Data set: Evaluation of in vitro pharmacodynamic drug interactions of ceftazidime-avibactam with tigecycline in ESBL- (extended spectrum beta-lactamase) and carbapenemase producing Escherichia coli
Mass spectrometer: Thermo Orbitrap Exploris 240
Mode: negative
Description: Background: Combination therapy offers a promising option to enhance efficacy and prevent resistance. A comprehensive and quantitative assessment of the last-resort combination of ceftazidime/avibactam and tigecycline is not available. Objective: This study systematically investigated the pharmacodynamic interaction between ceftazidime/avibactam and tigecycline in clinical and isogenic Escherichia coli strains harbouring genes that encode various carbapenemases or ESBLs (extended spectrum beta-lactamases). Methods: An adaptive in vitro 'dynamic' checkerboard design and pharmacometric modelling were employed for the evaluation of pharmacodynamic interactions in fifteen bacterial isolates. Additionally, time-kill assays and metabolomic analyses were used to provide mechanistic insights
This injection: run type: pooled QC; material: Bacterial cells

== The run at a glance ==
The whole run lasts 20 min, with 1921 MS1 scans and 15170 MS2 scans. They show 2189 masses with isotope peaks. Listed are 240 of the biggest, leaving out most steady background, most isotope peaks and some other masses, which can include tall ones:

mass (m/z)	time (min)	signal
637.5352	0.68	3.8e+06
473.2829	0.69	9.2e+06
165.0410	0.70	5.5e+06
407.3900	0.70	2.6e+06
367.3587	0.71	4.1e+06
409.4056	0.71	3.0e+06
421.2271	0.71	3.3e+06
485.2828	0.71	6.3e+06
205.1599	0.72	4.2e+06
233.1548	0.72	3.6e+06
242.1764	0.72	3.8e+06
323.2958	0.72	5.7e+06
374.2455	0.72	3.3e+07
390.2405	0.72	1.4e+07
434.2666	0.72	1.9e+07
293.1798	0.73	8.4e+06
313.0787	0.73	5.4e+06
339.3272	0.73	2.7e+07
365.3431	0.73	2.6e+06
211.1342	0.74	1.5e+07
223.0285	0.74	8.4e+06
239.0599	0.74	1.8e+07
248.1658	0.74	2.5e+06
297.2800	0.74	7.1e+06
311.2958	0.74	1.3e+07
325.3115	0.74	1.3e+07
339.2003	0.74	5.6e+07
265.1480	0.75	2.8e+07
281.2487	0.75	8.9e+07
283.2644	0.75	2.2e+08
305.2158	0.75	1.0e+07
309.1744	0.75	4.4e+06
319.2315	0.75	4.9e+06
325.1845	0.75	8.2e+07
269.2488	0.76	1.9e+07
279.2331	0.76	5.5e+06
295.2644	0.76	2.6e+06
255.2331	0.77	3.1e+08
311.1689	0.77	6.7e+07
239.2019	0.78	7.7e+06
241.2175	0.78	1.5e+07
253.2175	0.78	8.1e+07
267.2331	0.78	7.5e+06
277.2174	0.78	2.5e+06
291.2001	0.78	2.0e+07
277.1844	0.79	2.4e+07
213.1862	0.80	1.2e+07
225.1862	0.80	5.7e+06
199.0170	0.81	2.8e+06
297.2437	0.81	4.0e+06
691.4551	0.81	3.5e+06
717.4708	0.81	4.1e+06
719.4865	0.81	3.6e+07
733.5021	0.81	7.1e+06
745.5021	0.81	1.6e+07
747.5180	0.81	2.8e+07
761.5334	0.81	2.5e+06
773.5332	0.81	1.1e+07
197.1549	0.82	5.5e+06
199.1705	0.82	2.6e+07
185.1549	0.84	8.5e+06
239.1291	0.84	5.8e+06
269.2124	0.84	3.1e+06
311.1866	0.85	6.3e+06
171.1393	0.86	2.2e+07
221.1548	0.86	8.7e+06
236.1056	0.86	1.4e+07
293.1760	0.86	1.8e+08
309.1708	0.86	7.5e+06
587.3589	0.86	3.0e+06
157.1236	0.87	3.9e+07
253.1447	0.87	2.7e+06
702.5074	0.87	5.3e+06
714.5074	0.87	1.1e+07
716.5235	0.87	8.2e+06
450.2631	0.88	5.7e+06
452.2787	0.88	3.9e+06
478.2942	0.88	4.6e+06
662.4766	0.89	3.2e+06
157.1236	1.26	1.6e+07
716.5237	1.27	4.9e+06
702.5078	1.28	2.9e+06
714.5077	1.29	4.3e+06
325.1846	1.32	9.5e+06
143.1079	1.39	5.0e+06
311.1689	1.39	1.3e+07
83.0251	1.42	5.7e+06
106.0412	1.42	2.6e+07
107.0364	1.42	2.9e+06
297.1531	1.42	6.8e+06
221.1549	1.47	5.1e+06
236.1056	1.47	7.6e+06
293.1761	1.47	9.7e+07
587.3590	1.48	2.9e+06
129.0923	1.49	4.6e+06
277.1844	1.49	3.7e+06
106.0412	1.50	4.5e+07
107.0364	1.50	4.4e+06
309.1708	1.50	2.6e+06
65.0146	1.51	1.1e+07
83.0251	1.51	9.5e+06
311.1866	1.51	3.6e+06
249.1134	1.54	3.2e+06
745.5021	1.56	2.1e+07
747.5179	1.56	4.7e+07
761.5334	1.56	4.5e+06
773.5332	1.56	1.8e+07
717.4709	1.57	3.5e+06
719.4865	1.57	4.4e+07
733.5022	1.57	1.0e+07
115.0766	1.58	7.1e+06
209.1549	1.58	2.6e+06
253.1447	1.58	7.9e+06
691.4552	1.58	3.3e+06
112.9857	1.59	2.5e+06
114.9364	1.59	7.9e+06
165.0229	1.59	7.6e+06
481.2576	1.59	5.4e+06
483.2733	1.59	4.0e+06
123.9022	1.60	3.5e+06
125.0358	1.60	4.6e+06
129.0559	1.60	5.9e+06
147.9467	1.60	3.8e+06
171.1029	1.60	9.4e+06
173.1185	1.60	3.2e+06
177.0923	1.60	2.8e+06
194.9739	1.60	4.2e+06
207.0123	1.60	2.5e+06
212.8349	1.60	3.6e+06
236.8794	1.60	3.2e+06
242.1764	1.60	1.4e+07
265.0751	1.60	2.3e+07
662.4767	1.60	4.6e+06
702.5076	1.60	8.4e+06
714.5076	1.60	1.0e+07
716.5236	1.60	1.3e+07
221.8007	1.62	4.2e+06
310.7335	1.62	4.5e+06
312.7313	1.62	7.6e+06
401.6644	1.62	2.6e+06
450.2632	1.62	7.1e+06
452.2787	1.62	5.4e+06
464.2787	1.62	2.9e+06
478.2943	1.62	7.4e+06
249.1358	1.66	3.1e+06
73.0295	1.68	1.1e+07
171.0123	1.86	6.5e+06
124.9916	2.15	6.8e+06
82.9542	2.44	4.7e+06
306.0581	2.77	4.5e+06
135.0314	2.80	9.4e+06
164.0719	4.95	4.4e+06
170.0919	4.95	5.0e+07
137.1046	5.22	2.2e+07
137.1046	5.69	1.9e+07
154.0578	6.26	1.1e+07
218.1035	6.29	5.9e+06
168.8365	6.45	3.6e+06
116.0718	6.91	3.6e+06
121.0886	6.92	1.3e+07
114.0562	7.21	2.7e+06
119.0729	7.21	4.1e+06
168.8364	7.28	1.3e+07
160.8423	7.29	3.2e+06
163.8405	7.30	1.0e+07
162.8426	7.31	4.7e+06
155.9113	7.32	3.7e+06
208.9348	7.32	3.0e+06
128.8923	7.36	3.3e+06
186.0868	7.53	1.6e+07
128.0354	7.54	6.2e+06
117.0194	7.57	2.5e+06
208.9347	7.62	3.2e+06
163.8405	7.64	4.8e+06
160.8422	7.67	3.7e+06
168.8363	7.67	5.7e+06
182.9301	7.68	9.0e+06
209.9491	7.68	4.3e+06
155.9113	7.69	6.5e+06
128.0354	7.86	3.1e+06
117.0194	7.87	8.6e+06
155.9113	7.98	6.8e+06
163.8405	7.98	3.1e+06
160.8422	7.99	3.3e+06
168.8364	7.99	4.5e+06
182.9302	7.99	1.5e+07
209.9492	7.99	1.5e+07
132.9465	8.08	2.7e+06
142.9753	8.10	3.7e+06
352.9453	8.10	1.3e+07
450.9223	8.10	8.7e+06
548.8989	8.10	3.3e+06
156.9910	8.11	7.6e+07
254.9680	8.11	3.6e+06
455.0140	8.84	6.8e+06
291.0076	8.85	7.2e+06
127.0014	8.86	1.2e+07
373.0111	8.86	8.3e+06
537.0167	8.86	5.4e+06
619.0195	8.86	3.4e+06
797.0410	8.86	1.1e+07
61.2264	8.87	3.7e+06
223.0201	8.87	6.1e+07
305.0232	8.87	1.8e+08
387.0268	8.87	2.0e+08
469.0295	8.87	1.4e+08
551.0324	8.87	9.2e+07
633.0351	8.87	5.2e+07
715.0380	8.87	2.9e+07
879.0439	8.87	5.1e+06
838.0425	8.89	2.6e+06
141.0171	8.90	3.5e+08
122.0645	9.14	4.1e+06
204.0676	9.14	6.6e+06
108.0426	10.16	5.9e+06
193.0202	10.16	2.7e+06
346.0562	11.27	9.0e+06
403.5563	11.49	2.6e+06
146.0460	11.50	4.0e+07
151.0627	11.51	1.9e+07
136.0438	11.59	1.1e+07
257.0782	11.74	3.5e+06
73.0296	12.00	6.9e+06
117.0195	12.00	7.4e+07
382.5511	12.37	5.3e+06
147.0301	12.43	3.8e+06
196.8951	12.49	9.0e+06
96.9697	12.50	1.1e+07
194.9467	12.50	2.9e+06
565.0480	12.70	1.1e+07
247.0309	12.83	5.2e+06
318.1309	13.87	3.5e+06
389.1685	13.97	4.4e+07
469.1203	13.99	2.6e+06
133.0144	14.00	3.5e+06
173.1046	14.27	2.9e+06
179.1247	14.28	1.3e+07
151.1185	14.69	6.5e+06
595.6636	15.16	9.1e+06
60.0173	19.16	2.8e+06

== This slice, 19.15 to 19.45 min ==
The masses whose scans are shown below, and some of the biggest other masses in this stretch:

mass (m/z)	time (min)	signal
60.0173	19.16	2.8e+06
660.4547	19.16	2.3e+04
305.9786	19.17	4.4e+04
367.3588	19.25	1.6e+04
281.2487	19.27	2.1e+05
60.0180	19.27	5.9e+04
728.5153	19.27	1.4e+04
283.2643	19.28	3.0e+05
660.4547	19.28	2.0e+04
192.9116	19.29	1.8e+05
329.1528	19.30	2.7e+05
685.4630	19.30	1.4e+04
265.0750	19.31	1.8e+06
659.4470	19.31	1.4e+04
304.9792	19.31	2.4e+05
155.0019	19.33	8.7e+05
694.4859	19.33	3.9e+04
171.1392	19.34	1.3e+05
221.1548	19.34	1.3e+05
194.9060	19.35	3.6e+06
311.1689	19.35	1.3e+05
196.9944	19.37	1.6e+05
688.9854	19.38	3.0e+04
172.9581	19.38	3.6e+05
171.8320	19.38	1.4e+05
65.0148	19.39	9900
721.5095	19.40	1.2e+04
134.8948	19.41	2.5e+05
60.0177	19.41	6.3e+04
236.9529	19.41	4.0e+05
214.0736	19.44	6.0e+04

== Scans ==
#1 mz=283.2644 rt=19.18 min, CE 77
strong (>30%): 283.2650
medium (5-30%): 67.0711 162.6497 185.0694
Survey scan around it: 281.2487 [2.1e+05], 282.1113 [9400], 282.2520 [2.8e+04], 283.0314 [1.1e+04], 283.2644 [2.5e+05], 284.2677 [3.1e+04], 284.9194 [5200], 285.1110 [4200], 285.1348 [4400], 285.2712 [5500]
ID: Tentative composition C18H35O2-. A better scan would help confirm this.

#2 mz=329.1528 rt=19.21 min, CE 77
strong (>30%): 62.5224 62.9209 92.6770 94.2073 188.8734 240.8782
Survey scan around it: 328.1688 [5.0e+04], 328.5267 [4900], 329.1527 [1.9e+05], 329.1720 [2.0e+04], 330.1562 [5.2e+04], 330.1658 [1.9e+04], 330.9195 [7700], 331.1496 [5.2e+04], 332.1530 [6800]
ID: Tentative composition C17H26ClO4-. A better scan would help confirm this. Much of the strong signal is not assigned to this ion.

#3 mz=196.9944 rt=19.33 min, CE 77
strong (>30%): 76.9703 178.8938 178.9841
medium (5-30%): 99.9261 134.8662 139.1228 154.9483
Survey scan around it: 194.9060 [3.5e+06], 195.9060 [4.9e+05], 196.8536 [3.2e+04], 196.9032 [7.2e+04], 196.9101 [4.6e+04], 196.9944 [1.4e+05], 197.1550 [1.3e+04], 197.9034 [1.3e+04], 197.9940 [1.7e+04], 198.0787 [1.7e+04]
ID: Reads as inorganic or metal-containing ion. Confidence 0.80. The spectrum may be mixed.

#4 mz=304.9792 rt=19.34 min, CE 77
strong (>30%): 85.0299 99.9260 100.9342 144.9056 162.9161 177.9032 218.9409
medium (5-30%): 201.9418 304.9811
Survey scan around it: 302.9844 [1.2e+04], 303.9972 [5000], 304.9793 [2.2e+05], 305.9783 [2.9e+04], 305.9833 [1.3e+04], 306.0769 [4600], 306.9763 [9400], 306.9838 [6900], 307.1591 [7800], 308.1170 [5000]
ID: Reads as inorganic or metal-containing ion. Confidence 0.80.

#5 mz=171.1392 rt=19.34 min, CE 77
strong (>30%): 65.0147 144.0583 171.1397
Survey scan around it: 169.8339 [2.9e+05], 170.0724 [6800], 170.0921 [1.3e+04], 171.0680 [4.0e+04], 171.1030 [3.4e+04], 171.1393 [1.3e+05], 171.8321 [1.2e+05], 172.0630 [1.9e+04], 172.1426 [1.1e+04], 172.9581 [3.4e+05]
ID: Tentative composition C10H19O2-.

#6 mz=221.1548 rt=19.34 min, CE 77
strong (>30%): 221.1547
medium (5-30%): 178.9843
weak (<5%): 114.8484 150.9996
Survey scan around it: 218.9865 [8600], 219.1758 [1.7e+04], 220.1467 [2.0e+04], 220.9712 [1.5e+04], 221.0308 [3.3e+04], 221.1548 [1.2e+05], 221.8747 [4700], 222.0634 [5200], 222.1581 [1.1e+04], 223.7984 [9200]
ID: Tentative composition C14H21O2-. May be an in-source fragment.

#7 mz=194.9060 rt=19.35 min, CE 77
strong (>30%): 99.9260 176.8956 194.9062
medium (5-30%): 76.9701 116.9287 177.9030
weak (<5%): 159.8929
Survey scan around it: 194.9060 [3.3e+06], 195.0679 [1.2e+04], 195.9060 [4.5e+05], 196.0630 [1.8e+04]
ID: Reads as inorganic or metal-containing ion. Confidence 0.80.

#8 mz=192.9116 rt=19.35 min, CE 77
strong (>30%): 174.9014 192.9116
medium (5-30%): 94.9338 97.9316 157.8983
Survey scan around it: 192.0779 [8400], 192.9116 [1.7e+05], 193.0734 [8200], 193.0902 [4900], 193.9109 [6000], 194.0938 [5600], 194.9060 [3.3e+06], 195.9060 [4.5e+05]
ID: Reads as inorganic or metal-containing ion. A better scan would help confirm this. Confidence 0.78.

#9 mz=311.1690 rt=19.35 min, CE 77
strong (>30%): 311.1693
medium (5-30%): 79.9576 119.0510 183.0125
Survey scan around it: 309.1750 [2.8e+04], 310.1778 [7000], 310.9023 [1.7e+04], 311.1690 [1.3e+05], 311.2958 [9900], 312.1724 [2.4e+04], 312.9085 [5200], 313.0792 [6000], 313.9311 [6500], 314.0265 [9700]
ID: Assigned ions: 183.0125 C8H7O3S-, 119.0510 C8H7O-. C17H27O3S-; most likely C17H28O3S as [M-H]-. No structure assigned. Confidence 0.98. Likely class: Benzene and substituted derivatives.
Chance of each structure for C17H28O3S [M-H]-:
- 4-undecan-3-ylbenzenesulfonic acid, CCCCCCCCC(CC)c1ccc(S(=O)(=O)O)cc1, p=10%
- C11-LAS, CCCCCCC(CCCC)c1ccc(S(=O)(=O)O)cc1, p=7%
- 4-undecan-6-ylbenzenesulfonic acid, CCCCCC(CCCCC)c1ccc(S(=O)(=O)O)cc1, p=5%
- 4-undecan-2-ylbenzenesulfonic acid, CCCCCCCCCC(C)c1ccc(S(=O)(=O)O)cc1, p=4%
- none of these, p=74%

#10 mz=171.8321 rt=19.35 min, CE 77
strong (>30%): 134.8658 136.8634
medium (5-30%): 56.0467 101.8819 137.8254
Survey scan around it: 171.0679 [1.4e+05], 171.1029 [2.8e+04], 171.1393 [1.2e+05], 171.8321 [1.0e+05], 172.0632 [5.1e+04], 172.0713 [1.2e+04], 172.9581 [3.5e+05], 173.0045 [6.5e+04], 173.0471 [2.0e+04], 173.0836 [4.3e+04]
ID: Reads as inorganic or metal-containing ion. A better scan would help confirm this. Confidence 0.78.

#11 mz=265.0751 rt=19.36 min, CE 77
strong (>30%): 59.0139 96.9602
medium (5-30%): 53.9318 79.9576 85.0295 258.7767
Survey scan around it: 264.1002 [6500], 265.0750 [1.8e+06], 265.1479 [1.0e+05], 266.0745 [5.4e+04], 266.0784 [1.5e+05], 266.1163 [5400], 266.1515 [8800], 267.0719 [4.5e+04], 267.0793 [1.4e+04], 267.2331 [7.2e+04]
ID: Composition C10H17O6S-; not identified further. A better scan would help confirm this. Confidence 0.93.

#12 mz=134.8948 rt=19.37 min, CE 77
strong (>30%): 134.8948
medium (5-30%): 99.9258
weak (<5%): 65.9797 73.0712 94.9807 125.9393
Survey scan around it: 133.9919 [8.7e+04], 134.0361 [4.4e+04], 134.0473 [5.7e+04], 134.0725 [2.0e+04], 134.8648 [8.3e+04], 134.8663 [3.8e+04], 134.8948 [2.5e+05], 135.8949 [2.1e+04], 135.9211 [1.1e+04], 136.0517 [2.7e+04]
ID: Reads as inorganic or metal-containing ion. A better scan would help confirm this. Confidence 0.78.

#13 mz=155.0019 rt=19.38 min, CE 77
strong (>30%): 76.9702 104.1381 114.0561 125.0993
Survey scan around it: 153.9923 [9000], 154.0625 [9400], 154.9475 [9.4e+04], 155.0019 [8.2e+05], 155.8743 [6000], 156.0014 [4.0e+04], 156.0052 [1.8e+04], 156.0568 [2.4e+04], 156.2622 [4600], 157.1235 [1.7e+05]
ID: Tentative composition C3H7O5S-.

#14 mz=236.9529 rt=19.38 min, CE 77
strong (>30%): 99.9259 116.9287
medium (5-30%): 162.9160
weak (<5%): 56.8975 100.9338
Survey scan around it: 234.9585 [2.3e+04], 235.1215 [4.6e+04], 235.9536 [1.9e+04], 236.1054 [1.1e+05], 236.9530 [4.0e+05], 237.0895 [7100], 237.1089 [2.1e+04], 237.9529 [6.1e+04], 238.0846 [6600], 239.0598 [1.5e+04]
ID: Reads as inorganic or metal-containing ion. A better scan would help confirm this. Confidence 0.78.

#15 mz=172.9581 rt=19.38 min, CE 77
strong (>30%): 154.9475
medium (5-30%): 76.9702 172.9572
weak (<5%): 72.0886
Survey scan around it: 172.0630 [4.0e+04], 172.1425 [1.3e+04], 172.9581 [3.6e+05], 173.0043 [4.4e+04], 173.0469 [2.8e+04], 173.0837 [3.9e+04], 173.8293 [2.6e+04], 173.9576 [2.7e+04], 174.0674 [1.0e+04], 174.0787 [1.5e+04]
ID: Neutral losses: H2O to 154.9475. Tentative composition C2H5O5S2-. A better scan would help confirm this. Confidence 0.84.

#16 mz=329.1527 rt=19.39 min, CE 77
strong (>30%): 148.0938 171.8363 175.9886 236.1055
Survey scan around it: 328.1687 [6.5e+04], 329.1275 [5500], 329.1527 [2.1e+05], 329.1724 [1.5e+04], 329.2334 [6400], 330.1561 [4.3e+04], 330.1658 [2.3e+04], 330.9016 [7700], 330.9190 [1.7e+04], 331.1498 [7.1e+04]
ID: Tentative composition C17H26ClO4-.

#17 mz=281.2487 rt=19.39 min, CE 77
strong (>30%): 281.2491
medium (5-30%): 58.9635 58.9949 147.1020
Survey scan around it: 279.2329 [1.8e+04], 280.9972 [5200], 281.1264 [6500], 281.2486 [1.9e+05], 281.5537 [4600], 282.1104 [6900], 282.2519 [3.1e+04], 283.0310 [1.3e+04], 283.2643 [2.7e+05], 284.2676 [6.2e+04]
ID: Composition C18H33O2-; not identified further.

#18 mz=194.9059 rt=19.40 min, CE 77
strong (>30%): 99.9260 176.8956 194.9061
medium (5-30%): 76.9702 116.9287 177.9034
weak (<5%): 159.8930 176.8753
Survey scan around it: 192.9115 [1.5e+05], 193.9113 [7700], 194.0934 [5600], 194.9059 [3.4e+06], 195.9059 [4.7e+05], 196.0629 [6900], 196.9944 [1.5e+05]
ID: Reads as inorganic or metal-containing ion. Confidence 0.80.

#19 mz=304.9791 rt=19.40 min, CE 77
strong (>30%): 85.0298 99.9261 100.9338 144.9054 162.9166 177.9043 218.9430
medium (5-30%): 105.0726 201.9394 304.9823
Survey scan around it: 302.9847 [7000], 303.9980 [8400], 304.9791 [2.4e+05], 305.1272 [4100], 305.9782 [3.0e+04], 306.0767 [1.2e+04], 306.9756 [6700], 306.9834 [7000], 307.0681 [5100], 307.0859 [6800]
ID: Reads as inorganic or metal-containing ion. Confidence 0.80.

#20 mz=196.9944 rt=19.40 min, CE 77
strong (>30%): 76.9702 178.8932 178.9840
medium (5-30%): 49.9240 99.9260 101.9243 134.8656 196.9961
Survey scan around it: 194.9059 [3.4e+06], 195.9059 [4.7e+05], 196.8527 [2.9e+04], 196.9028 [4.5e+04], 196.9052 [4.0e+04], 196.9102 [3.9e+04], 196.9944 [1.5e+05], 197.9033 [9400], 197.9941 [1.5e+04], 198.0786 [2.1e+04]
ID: Reads as inorganic or metal-containing ion. Confidence 0.80. The spectrum may be mixed.

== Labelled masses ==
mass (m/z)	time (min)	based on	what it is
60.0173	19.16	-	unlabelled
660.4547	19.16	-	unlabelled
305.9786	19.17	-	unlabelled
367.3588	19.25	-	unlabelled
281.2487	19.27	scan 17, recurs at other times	probably C18H33O2- (perhaps background, or a peak's tail)
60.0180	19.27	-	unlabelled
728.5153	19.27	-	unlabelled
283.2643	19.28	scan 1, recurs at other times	tentatively C18H35O2- (perhaps background, or a peak's tail)
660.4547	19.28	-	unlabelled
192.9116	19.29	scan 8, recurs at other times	probably an inorganic or metal-containing ion (perhaps background, or a peak's tail)
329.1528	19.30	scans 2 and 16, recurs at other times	tentatively C17H26ClO4- (the spectrum may be mixed) (perhaps background, or a peak's tail)
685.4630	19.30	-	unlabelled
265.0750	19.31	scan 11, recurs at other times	probably C10H17O6S- (perhaps background, or a peak's tail)
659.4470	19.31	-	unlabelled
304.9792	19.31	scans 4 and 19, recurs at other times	probably an inorganic or metal-containing ion (perhaps background, or a peak's tail)
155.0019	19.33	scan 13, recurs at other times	tentatively C3H7O5S- (perhaps background, or a peak's tail)
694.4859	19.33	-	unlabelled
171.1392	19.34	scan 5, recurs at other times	tentatively C10H19O2- (perhaps background, or a peak's tail)
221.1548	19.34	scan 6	tentatively C14H21O2-
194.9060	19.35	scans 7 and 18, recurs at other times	probably an inorganic or metal-containing ion (perhaps background, or a peak's tail)
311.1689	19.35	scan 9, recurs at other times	probably C17H28O3S [M-H]- (perhaps background, or a peak's tail)
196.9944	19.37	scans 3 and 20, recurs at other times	probably an inorganic or metal-containing ion (perhaps background, or a peak's tail)
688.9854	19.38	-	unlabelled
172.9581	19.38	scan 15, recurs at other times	tentatively C2H5O5S2- (perhaps background, or a peak's tail)
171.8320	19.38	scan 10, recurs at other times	probably an inorganic or metal-containing ion (perhaps background, or a peak's tail)
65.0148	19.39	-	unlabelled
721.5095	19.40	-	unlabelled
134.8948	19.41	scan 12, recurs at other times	probably an inorganic or metal-containing ion (perhaps background, or a peak's tail)
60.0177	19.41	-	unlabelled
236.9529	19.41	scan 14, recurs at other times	probably an inorganic or metal-containing ion (perhaps background, or a peak's tail)
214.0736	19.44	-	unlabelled